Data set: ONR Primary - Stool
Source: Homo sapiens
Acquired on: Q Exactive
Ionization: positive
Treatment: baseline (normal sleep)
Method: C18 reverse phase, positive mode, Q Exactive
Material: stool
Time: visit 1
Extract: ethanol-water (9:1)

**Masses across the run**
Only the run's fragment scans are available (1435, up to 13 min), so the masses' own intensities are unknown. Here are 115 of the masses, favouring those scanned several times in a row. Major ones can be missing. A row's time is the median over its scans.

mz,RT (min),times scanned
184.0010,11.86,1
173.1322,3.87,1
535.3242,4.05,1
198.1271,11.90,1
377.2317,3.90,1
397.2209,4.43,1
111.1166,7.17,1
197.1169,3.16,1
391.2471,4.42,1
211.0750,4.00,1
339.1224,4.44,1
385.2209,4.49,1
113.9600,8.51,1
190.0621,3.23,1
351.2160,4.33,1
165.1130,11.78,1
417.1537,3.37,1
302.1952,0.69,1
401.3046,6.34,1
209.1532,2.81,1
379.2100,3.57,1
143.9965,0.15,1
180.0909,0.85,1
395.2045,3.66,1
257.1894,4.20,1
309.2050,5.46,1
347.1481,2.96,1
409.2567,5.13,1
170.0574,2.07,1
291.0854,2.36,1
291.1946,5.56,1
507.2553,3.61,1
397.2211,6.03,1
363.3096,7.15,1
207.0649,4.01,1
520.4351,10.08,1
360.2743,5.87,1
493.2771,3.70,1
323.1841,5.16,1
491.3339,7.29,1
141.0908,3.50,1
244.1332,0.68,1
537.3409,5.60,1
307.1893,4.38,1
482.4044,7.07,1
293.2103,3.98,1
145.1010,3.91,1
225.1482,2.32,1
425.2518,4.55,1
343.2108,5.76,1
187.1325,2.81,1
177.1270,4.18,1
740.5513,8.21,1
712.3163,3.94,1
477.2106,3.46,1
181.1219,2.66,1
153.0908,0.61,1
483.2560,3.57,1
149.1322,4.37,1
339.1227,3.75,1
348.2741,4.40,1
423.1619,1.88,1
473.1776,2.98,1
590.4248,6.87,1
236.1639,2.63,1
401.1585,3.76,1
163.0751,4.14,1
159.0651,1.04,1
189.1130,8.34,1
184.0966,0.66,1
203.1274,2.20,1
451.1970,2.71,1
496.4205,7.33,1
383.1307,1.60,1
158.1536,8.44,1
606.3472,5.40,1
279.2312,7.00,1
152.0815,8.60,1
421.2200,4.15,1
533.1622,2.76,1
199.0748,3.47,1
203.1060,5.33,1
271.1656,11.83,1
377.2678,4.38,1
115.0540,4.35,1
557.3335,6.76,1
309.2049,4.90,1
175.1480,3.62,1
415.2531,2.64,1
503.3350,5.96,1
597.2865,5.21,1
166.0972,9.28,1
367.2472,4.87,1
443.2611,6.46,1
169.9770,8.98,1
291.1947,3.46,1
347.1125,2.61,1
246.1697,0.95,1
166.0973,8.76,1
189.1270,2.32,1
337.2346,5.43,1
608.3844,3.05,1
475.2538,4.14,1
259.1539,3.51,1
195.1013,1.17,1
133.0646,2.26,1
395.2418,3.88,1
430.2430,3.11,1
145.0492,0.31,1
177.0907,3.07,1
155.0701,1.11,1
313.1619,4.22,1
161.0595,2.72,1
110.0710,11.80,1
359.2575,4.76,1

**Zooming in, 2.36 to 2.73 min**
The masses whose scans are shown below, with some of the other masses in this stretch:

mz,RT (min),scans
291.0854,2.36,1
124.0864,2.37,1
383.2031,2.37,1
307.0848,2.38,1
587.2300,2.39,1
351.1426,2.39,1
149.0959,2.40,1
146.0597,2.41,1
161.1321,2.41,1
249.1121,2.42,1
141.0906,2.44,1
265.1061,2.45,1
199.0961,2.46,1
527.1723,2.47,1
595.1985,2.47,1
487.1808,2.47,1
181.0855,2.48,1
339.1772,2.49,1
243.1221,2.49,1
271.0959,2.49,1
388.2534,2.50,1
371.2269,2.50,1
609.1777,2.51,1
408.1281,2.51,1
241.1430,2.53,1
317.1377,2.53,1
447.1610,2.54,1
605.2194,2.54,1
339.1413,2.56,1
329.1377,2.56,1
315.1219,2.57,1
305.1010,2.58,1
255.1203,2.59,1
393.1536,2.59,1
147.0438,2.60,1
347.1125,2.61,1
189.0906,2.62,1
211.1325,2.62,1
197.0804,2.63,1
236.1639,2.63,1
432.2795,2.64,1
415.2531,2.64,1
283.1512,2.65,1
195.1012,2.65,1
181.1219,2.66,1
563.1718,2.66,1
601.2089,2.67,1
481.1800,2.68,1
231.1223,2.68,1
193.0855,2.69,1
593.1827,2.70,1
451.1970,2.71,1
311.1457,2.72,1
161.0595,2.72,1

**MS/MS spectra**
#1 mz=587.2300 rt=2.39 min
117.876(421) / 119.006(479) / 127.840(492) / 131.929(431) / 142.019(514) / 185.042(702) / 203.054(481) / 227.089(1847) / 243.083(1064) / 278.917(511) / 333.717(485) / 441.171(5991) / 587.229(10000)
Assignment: Likely formula C25H40O14 ([M+Na]+, ion C25H40NaO14+).

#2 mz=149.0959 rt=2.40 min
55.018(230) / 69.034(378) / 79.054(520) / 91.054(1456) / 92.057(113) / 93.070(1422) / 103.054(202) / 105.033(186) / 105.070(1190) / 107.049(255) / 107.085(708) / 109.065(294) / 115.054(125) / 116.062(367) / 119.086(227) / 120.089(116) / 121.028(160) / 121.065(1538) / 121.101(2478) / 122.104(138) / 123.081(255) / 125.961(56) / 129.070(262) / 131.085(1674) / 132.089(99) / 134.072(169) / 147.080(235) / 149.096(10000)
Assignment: Composition C10H13O+; not identified further. Confidence 1.00.
Fragment ions: m/z 55.018 C3H3O+; m/z 69.034 C4H5O+; m/z 79.054 C6H7+; m/z 91.054 C7H7+; m/z 93.070 C7H9+; m/z 103.054 C8H7+; m/z 105.033 C7H5O+; m/z 105.070 C8H9+; m/z 107.049 C7H7O+; m/z 107.085 C8H11+; m/z 109.065 C7H9O+; m/z 115.054 C9H7+; m/z 116.062 C9H8+•; m/z 119.086 C9H11+; m/z 121.065 C8H9O+; m/z 121.101 C9H13+; m/z 123.081 C8H11O+; m/z 131.085 C10H11+; m/z 149.096 C10H13O+ (precursor)

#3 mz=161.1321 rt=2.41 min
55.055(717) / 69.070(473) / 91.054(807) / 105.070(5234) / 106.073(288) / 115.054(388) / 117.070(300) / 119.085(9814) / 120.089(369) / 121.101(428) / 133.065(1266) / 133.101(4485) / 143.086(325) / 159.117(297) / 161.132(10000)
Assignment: Composition C12H17+; not identified further. Confidence 1.00.
Fragment ions: m/z 55.055 C4H7+; m/z 69.070 C5H9+; m/z 91.054 C7H7+; m/z 105.070 C8H9+; m/z 119.085 C9H11+; m/z 121.101 C9H13+; m/z 133.101 C10H13+; m/z 161.132 C12H17+ (precursor)

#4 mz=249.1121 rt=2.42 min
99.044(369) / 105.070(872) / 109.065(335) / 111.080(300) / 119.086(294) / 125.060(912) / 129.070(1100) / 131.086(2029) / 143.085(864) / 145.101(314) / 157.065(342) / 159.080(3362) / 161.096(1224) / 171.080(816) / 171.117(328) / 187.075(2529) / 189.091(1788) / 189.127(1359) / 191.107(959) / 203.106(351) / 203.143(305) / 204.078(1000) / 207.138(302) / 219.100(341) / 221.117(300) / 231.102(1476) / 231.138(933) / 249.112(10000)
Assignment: Composition C14H17O4+; not identified further. Confidence 1.00.
Fragment ions: m/z 99.044 C5H7O2+; m/z 105.070 C8H9+; m/z 109.065 C7H9O+; m/z 111.080 C7H11O+; m/z 119.086 C9H11+; m/z 125.060 C7H9O2+; m/z 129.070 C10H9+; m/z 131.086 C10H11+; m/z 143.085 C11H11+; m/z 145.101 C11H13+; m/z 157.065 C11H9O+; m/z 159.080 C11H11O+; m/z 161.096 C11H13O+; m/z 171.080 C12H11O+; m/z 171.117 C13H15+; m/z 187.075 C12H11O2+; m/z 189.091 C12H13O2+; m/z 191.107 C12H15O2+; m/z 203.106 C13H15O2+; m/z 204.078 C12H12O3+•; m/z 221.117 C13H17O3+; m/z 231.102 C14H15O3+; m/z 249.112 C14H17O4+ (precursor)

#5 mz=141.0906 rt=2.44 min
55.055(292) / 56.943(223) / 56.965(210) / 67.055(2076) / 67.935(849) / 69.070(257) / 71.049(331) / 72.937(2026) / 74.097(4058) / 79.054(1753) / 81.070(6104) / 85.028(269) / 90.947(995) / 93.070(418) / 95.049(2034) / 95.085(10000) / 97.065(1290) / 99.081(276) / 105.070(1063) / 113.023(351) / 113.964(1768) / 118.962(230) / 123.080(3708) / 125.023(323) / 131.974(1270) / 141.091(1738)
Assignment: Composition C8H13O2+; not identified further. Confidence 1.00.
Fragment ions: m/z 67.055 C5H7+; m/z 79.054 C6H7+; m/z 81.070 C6H9+; m/z 93.070 C7H9+; m/z 95.049 C6H7O+; m/z 95.085 C7H11+; m/z 97.065 C6H9O+; m/z 105.070 C8H9+; m/z 123.080 C8H11O+; m/z 141.091 C8H13O2+ (precursor)

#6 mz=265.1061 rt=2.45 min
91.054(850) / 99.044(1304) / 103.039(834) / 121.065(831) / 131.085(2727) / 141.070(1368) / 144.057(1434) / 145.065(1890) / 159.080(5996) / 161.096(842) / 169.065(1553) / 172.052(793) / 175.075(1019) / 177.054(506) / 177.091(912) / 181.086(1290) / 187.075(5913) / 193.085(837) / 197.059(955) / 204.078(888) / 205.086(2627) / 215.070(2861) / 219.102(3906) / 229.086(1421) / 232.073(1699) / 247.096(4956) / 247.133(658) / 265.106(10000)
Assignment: Composition C14H17O5+; not identified further. Confidence 0.93.
Fragment ions: m/z 91.054 C7H7+; m/z 99.044 C5H7O2+; m/z 103.039 C4H7O3+; m/z 121.065 C8H9O+; m/z 131.085 C10H11+; m/z 141.070 C11H9+; m/z 144.057 C10H8O+•; m/z 145.065 C10H9O+; m/z 159.080 C11H11O+; m/z 161.096 C11H13O+; m/z 169.065 C12H9O+; m/z 172.052 C11H8O2+•; m/z 175.075 C11H11O2+; m/z 177.054 C10H9O3+; m/z 177.091 C11H13O2+; m/z 181.086 C10H13O3+; m/z 187.075 C12H11O2+; m/z 193.085 C11H13O3+; m/z 197.059 C13H9O2+; m/z 204.078 C12H12O3+•; m/z 205.086 C12H13O3+; m/z 215.070 C13H11O3+; m/z 219.102 C13H15O3+; m/z 229.086 C14H13O3+; m/z 232.073 C13H12O4+•; m/z 247.096 C14H15O4+; m/z 265.106 C14H17O5+ (precursor)

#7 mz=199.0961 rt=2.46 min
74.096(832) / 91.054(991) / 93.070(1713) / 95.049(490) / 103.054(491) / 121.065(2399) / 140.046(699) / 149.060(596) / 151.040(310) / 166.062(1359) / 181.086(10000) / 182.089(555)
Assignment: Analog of (3,5-dimethoxyphenyl)methan-1-ol (COc1cc(CO)cc(OC)c1); mass difference +30.0106, +CH2O. That gives C10H14O4 ([M+H]+). The scaffold is a hypothesis.
Fragment ions: m/z 91.054 C7H7+; m/z 93.070 C7H9+; m/z 95.049 C6H7O+; m/z 121.065 C8H9O+; m/z 166.062 C9H10O3+•; m/z 181.086 C10H13O3+

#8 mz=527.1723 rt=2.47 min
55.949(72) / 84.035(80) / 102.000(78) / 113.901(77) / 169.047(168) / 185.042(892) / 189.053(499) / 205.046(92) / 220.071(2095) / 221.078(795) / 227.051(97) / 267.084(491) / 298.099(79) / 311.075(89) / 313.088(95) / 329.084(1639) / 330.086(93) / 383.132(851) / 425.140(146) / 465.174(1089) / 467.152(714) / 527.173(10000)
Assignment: Likely formula C22H32O13 ([M+Na]+, ion C22H32NaO13+). Confidence 0.98.
Fragment ions: m/z 169.047 C6H10NaO4+; m/z 185.042 C6H10NaO5+; m/z 189.053 C9H10NaO3+; m/z 205.046 C9H10NaO4+; m/z 220.071 C10H13NaO4+•; m/z 221.078 C10H14NaO4+; m/z 267.084 C11H16NaO6+; m/z 329.084 C12H18NaO9+; m/z 383.132 C16H24NaO9+; m/z 465.174 C21H30NaO10+; m/z 467.152 C20H28NaO11+; m/z 527.173 C22H32NaO13+ (precursor)
Possible structures for C22H32O13 [M+Na]+ (probability): 10% COc1cc(CCO)cc(OC)c1OC1OC(COC(=O)CC(C)(O)CC(=O)O)C(O)C(O)C1O (in silico); 4% COc1cc(CC(O)CO)ccc1OC1OC(COC(=O)CC(C)(O)CC(=O)O)C(O)C(O)C1O (in silico); 86% other

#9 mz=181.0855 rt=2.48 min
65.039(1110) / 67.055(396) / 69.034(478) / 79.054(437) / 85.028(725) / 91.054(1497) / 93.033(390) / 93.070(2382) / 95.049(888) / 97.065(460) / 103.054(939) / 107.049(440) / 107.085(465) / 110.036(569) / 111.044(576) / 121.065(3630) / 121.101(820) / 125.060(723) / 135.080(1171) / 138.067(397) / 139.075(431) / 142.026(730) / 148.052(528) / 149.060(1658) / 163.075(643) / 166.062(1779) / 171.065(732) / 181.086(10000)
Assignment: Appears at about the same time as scan 7, and the two masses fit one molecule, C10H14O4, as [M+H]+ there and [M+H-H2O]+ here. The ion is then C10H13O3+.
Fragment ions: m/z 65.039 C5H5+; m/z 67.055 C5H7+; m/z 69.034 C4H5O+; m/z 79.054 C6H7+; m/z 85.028 C4H5O2+; m/z 91.054 C7H7+; m/z 93.033 C6H5O+; m/z 93.070 C7H9+; m/z 95.049 C6H7O+; m/z 97.065 C6H9O+; m/z 103.054 C8H7+; m/z 107.049 C7H7O+; m/z 107.085 C8H11+; m/z 110.036 C6H6O2+•; m/z 111.044 C6H7O2+; m/z 121.065 C8H9O+; m/z 125.060 C7H9O2+; m/z 135.080 C9H11O+; m/z 138.067 C8H10O2+•; m/z 139.075 C8H11O2+; m/z 148.052 C9H8O2+•; m/z 149.060 C9H9O2+; m/z 163.075 C10H11O2+; m/z 166.062 C9H10O3+•; m/z 181.086 C10H13O3+ (precursor)

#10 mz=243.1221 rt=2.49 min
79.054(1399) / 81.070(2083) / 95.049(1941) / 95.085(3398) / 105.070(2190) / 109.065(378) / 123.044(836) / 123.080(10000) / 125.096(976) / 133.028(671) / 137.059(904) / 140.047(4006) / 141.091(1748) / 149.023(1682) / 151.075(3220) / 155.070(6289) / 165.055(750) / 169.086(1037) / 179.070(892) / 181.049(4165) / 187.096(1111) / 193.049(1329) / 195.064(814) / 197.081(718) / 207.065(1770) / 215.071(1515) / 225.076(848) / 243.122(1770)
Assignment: Composition C12H19O5+; not identified further. Confidence 0.99.
Fragment ions: m/z 79.054 C6H7+; m/z 81.070 C6H9+; m/z 95.049 C6H7O+; m/z 95.085 C7H11+; m/z 105.070 C8H9+; m/z 123.044 C7H7O2+; m/z 123.080 C8H11O+; m/z 125.096 C8H13O+; m/z 133.028 C8H5O2+; m/z 137.059 C8H9O2+; m/z 140.047 C7H8O3+•; m/z 141.091 C8H13O2+; m/z 151.075 C9H11O2+; m/z 155.070 C8H11O3+; m/z 165.055 C9H9O3+; m/z 169.086 C9H13O3+; m/z 179.070 C10H11O3+; m/z 181.049 C9H9O4+; m/z 187.096 C9H15O4+; m/z 195.064 C10H11O4+; m/z 197.081 C10H13O4+; m/z 243.122 C12H19O5+ (precursor)

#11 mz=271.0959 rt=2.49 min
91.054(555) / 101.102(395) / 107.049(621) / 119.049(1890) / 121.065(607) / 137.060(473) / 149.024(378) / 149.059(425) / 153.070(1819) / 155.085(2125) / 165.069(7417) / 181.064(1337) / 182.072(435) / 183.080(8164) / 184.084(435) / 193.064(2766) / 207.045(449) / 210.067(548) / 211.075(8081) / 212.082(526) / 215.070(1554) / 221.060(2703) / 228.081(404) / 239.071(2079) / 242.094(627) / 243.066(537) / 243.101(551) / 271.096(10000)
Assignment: Composition C16H15O4+; not identified further. Confidence 1.00. Likely class: Stilbenes.
Fragment ions: m/z 91.054 C7H7+; m/z 107.049 C7H7O+; m/z 119.049 C8H7O+; m/z 121.065 C8H9O+; m/z 137.060 C8H9O2+; m/z 149.024 C8H5O3+; m/z 149.059 C9H9O2+; m/z 153.070 C12H9+; m/z 155.085 C12H11+; m/z 165.069 C13H9+; m/z 181.064 C13H9O+; m/z 183.080 C13H11O+; m/z 193.064 C14H9O+; m/z 211.075 C14H11O2+; m/z 215.070 C13H11O3+; m/z 221.060 C15H9O2+; m/z 239.071 C15H11O3+; m/z 243.066 C14H11O4+; m/z 243.101 C15H15O3+; m/z 271.096 C16H15O4+ (precursor)

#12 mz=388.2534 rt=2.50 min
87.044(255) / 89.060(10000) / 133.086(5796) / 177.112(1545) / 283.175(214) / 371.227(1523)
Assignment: [M+NH4]+ of C16H34O9: Octaethylene glycol, OCCOCCOCCOCCOCCOCCOCCOCCO. Confidence 0.90.
Fragment ions: m/z 89.060 C4H9O2+; m/z 133.086 C6H13O3+; m/z 177.112 C8H17O4+; m/z 371.227 C16H35O9+
Possible structures for C16H34O9 [M+NH4]+ (probability): 90% Octaethylene glycol, OCCOCCOCCOCCOCCOCCOCCOCCO; 10% other

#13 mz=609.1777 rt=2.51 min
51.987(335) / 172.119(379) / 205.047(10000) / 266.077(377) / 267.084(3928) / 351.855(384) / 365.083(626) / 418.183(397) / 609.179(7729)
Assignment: Likely formula C26H34O15 ([M+Na]+, ion C26H34NaO15+). Confidence 0.96.
Fragment ions: m/z 205.047 C9H10NaO4+; m/z 267.084 C11H16NaO6+; m/z 365.083 C15H18NaO9+; m/z 609.179 C26H34NaO15+ (precursor)
Possible structures for C26H34O15 [M+Na]+ (probability): 22% COc1cc(C(=O)OCC2OC(OC(CO)C(O)c3cc(OC)c(O)c(OC)c3)C(O)C(O)C2O)cc(OC)c1O; 15% COc1cc(C(=O)OCC2OC(Oc3c(OC)cc(C(O)C(O)CO)cc3OC)C(O)C(O)C2O)cc(OC)c1O (in silico); 63% other

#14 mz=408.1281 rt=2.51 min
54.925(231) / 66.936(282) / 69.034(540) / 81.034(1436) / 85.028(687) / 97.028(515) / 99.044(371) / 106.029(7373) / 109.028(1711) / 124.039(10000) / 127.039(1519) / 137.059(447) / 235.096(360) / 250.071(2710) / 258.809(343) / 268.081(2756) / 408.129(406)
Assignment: Level 3: related to the [M+H]+ ion of Poliothrysoside, O=C(OCC1OC(Oc2ccc(O)cc2CO)C(O)C(O)C1O)c1ccccc1, with +N -CH (+0.9952 Da). Ion C19H22NO9+, neutral C19H21NO9. Treat the relationship as a lead only.
Fragment ions: m/z 81.034 C5H5O+; m/z 85.028 C4H5O2+; m/z 97.028 C5H5O2+; m/z 106.029 C6H4NO+; m/z 109.028 C6H5O2+; m/z 124.039 C6H6NO2+; m/z 127.039 C6H7O3+; m/z 137.059 C8H9O2+; m/z 250.071 C12H12NO5+; m/z 268.081 C12H14NO6+; m/z 408.129 C19H22NO9+ (precursor)

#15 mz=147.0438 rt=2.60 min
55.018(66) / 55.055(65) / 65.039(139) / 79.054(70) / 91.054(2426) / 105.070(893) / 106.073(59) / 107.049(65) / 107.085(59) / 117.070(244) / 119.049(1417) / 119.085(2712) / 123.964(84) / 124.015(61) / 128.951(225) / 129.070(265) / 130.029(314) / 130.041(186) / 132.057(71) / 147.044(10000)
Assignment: Composition C9H7O2+; not identified further.

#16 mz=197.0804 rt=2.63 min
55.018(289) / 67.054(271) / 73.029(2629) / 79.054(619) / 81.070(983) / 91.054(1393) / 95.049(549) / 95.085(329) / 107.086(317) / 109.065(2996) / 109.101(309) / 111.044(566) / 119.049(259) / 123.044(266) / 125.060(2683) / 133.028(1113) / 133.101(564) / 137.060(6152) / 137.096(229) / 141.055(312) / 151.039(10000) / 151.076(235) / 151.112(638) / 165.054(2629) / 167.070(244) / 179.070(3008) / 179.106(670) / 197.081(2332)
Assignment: Composition C10H13O4+; not identified further. Confidence 1.00.
Fragment ions: m/z 73.029 C3H5O2+; m/z 79.054 C6H7+; m/z 81.070 C6H9+; m/z 91.054 C7H7+; m/z 95.049 C6H7O+; m/z 109.065 C7H9O+; m/z 111.044 C6H7O2+; m/z 125.060 C7H9O2+; m/z 133.028 C8H5O2+; m/z 137.060 C8H9O2+; m/z 151.039 C8H7O3+; m/z 165.054 C9H9O3+; m/z 179.070 C10H11O3+; m/z 197.081 C10H13O4+ (precursor)

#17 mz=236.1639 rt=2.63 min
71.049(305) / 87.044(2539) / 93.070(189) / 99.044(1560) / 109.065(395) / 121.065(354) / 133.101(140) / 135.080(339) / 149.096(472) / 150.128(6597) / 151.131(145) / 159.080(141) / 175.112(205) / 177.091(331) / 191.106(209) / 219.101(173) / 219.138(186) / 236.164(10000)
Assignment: Composition C14H22NO2+; not identified further. Confidence 0.99.
Fragment ions: m/z 71.049 C4H7O+; m/z 87.044 C4H7O2+; m/z 99.044 C5H7O2+; m/z 109.065 C7H9O+; m/z 121.065 C8H9O+; m/z 135.080 C9H11O+; m/z 149.096 C10H13O+; m/z 150.128 C10H16N+; m/z 177.091 C11H13O2+; m/z 236.164 C14H22NO2+ (precursor)

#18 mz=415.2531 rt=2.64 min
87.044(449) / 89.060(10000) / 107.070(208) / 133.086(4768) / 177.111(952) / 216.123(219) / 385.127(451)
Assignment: [M+H]+ of C18H38O10: Nonaethylene glycol, OCCOCCOCCOCCOCCOCCOCCOCCOCCO. Confidence 0.92. Likely class: Organooxygen compounds.
Fragment ions: m/z 87.044 C4H7O2+; m/z 89.060 C4H9O2+; m/z 133.086 C6H13O3+; m/z 177.111 C8H17O4+
Possible structures for C18H38O10 [M+H]+ (probability): 92% Nonaethylene glycol, OCCOCCOCCOCCOCCOCCOCCOCCOCCO; 8% other

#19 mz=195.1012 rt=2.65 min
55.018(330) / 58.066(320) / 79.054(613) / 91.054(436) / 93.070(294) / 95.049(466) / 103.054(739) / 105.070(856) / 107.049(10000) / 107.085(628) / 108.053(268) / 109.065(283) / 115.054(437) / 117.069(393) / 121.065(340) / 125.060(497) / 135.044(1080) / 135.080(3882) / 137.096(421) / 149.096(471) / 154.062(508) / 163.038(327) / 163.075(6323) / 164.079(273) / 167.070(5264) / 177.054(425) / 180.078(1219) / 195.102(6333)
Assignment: Composition C11H15O3+; not identified further. Confidence 1.00.
Fragment ions: m/z 79.054 C6H7+; m/z 91.054 C7H7+; m/z 95.049 C6H7O+; m/z 103.054 C8H7+; m/z 105.070 C8H9+; m/z 107.049 C7H7O+; m/z 107.085 C8H11+; m/z 115.054 C9H7+; m/z 125.060 C7H9O2+; m/z 135.044 C8H7O2+; m/z 135.080 C9H11O+; m/z 137.096 C9H13O+; m/z 149.096 C10H13O+; m/z 163.075 C10H11O2+; m/z 167.070 C9H11O3+; m/z 180.078 C10H12O3+•; m/z 195.102 C11H15O3+ (precursor)

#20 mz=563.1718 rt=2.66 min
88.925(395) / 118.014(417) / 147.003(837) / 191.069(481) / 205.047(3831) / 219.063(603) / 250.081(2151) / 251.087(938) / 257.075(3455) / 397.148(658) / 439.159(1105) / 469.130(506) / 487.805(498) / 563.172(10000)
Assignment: Tentative composition C25H32NaO13+. Confidence 0.83.
Fragment ions: m/z 205.047 C9H10NaO4+; m/z 219.063 C10H12NaO4+; m/z 250.081 C11H15NaO5+•; m/z 397.148 C17H26NaO9+; m/z 439.159 C21H27O10+; m/z 469.130 C19H26NaO12+; m/z 563.172 C25H32NaO13+ (precursor)

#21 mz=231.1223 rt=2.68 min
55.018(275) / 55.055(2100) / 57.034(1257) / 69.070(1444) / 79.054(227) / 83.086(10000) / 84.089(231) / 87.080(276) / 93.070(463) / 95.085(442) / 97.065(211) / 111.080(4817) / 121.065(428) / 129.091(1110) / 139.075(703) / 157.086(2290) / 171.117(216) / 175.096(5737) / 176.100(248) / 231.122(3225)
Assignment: Composition C11H19O5+; not identified further. Confidence 0.99.
Fragment ions: m/z 55.055 C4H7+; m/z 57.034 C3H5O+; m/z 69.070 C5H9+; m/z 83.086 C6H11+; m/z 93.070 C7H9+; m/z 95.085 C7H11+; m/z 111.080 C7H11O+; m/z 121.065 C8H9O+; m/z 129.091 C7H13O2+; m/z 139.075 C8H11O2+; m/z 157.086 C8H13O3+; m/z 175.096 C8H15O4+; m/z 231.122 C11H19O5+ (precursor)
Possible structures for C11H18O5 [M+H]+ (probability): 24% 8-(oxiran-2-ylmethoxy)-8-oxooctanoic acid, O=C(O)CCCCCCC(=O)OCC1CO1; 3% O=C1CCCCCCC(=O)OC(CO)CO1 (in silico); 73% other

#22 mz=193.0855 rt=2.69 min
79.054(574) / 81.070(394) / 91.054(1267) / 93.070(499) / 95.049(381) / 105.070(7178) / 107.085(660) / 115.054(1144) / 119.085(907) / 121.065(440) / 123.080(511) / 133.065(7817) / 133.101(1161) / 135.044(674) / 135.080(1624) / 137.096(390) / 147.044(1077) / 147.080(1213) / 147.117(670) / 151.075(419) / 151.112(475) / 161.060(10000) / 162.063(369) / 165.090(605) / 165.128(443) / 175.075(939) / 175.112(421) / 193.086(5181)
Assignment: Composition C11H13O3+; not identified further. Confidence 1.00.
Fragment ions: m/z 79.054 C6H7+; m/z 91.054 C7H7+; m/z 93.070 C7H9+; m/z 105.070 C8H9+; m/z 107.085 C8H11+; m/z 115.054 C9H7+; m/z 119.085 C9H11+; m/z 121.065 C8H9O+; m/z 123.080 C8H11O+; m/z 133.065 C9H9O+; m/z 135.044 C8H7O2+; m/z 135.080 C9H11O+; m/z 147.044 C9H7O2+; m/z 147.080 C10H11O+; m/z 151.075 C9H11O2+; m/z 161.060 C10H9O2+; m/z 165.090 C10H13O2+; m/z 175.075 C11H11O2+; m/z 193.086 C11H13O3+ (precursor)

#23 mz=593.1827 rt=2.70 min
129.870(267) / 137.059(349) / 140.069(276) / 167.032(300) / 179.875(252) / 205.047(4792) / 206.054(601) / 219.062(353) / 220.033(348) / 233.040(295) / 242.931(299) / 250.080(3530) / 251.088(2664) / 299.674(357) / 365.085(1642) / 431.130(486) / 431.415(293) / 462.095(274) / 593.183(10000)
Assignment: Likely formula C26H34O14 ([M+Na]+, ion C26H34NaO14+). Confidence 0.95.
Fragment ions: m/z 137.059 C8H9O2+; m/z 167.032 C6H8NaO4+; m/z 205.047 C9H10NaO4+; m/z 206.054 C9H11NaO4+•; m/z 219.062 C10H12NaO4+; m/z 250.080 C11H15NaO5+•; m/z 251.088 C11H16NaO5+; m/z 365.085 C15H18NaO9+; m/z 431.130 C20H24NaO9+; m/z 593.183 C26H34NaO14+ (precursor)
Possible structures for C26H34O14 [M+Na]+ (probability): 11% COc1cc(C(=O)OCC2OC(Oc3c(OC)cc(CC(O)CO)cc3OC)C(O)C(O)C2O)cc(OC)c1O (in silico); 89% other

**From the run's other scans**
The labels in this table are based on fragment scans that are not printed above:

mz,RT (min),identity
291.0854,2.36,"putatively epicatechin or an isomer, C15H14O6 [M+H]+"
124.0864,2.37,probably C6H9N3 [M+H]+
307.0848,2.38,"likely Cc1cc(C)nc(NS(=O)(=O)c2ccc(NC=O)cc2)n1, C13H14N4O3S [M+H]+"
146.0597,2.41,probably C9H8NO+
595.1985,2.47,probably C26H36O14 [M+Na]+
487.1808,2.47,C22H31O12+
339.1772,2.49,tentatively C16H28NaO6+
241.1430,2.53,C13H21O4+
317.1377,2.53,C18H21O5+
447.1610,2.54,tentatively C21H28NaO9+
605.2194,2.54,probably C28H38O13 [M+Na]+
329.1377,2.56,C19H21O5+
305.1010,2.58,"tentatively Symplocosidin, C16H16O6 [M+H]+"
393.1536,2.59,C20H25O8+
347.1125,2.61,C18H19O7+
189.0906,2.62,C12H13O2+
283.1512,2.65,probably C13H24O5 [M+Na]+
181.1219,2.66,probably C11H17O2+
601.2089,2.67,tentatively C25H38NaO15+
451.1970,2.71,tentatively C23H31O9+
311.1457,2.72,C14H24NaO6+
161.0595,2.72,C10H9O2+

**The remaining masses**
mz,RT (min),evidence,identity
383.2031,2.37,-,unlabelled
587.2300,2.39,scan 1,probably C25H40O14 [M+Na]+
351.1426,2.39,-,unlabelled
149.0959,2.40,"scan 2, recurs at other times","C10H13O+ (perhaps background, or a peak's tail)"
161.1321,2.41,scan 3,C12H17+
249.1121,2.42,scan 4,C14H17O4+
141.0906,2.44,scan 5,C8H13O2+
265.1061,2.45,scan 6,C14H17O5+
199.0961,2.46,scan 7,probably C10H14O4 [M+H]+
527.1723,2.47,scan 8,probably C22H32O13 [M+Na]+
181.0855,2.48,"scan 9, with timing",probably [M+H-H2O]+ of the molecule that gives 199.0961 (C10H14O4)
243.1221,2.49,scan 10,C12H19O5+
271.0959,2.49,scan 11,C16H15O4+
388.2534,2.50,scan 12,"Octaethylene glycol, C16H34O9 [M+NH4]+, usually a lab contaminant"
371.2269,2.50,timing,"probably [M+H]+ of the molecule that gives 388.2534 (Octaethylene glycol), usually a lab contaminant"
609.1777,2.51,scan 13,probably C26H34O15 [M+Na]+
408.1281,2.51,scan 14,probably C19H21NO9 [M+H]+
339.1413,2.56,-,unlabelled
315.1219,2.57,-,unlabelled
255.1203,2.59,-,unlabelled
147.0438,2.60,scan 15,probably C9H7O2+
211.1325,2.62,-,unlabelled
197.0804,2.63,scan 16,C10H13O4+
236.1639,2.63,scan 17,C14H22NO2+
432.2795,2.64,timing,"probably [M+NH4]+ of the molecule that gives 415.2531 (Nonaethylene glycol), usually a lab contaminant"
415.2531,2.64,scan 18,"Nonaethylene glycol, C18H38O10 [M+H]+, usually a lab contaminant"
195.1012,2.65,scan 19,C11H15O3+
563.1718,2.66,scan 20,tentatively C25H32NaO13+
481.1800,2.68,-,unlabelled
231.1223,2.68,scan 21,C11H19O5+
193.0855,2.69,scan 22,C11H13O3+
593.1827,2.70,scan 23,probably C26H34O14 [M+Na]+

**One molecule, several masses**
- At 2.46 min, 2 masses probably come from one molecule, C10H14O4: 199.0961 [M+H]+ and 181.0855 [M+H-H2O]+.
- At 2.50 min, 2 masses probably come from one molecule, Octaethylene glycol (C16H34O9), usually a lab contaminant: 388.2534 [M+NH4]+ and 371.2269 [M+H]+.
- At 2.64 min, 2 masses probably come from one molecule, Nonaethylene glycol (C18H38O10), usually a lab contaminant: 415.2531 [M+H]+ and 432.2795 [M+NH4]+.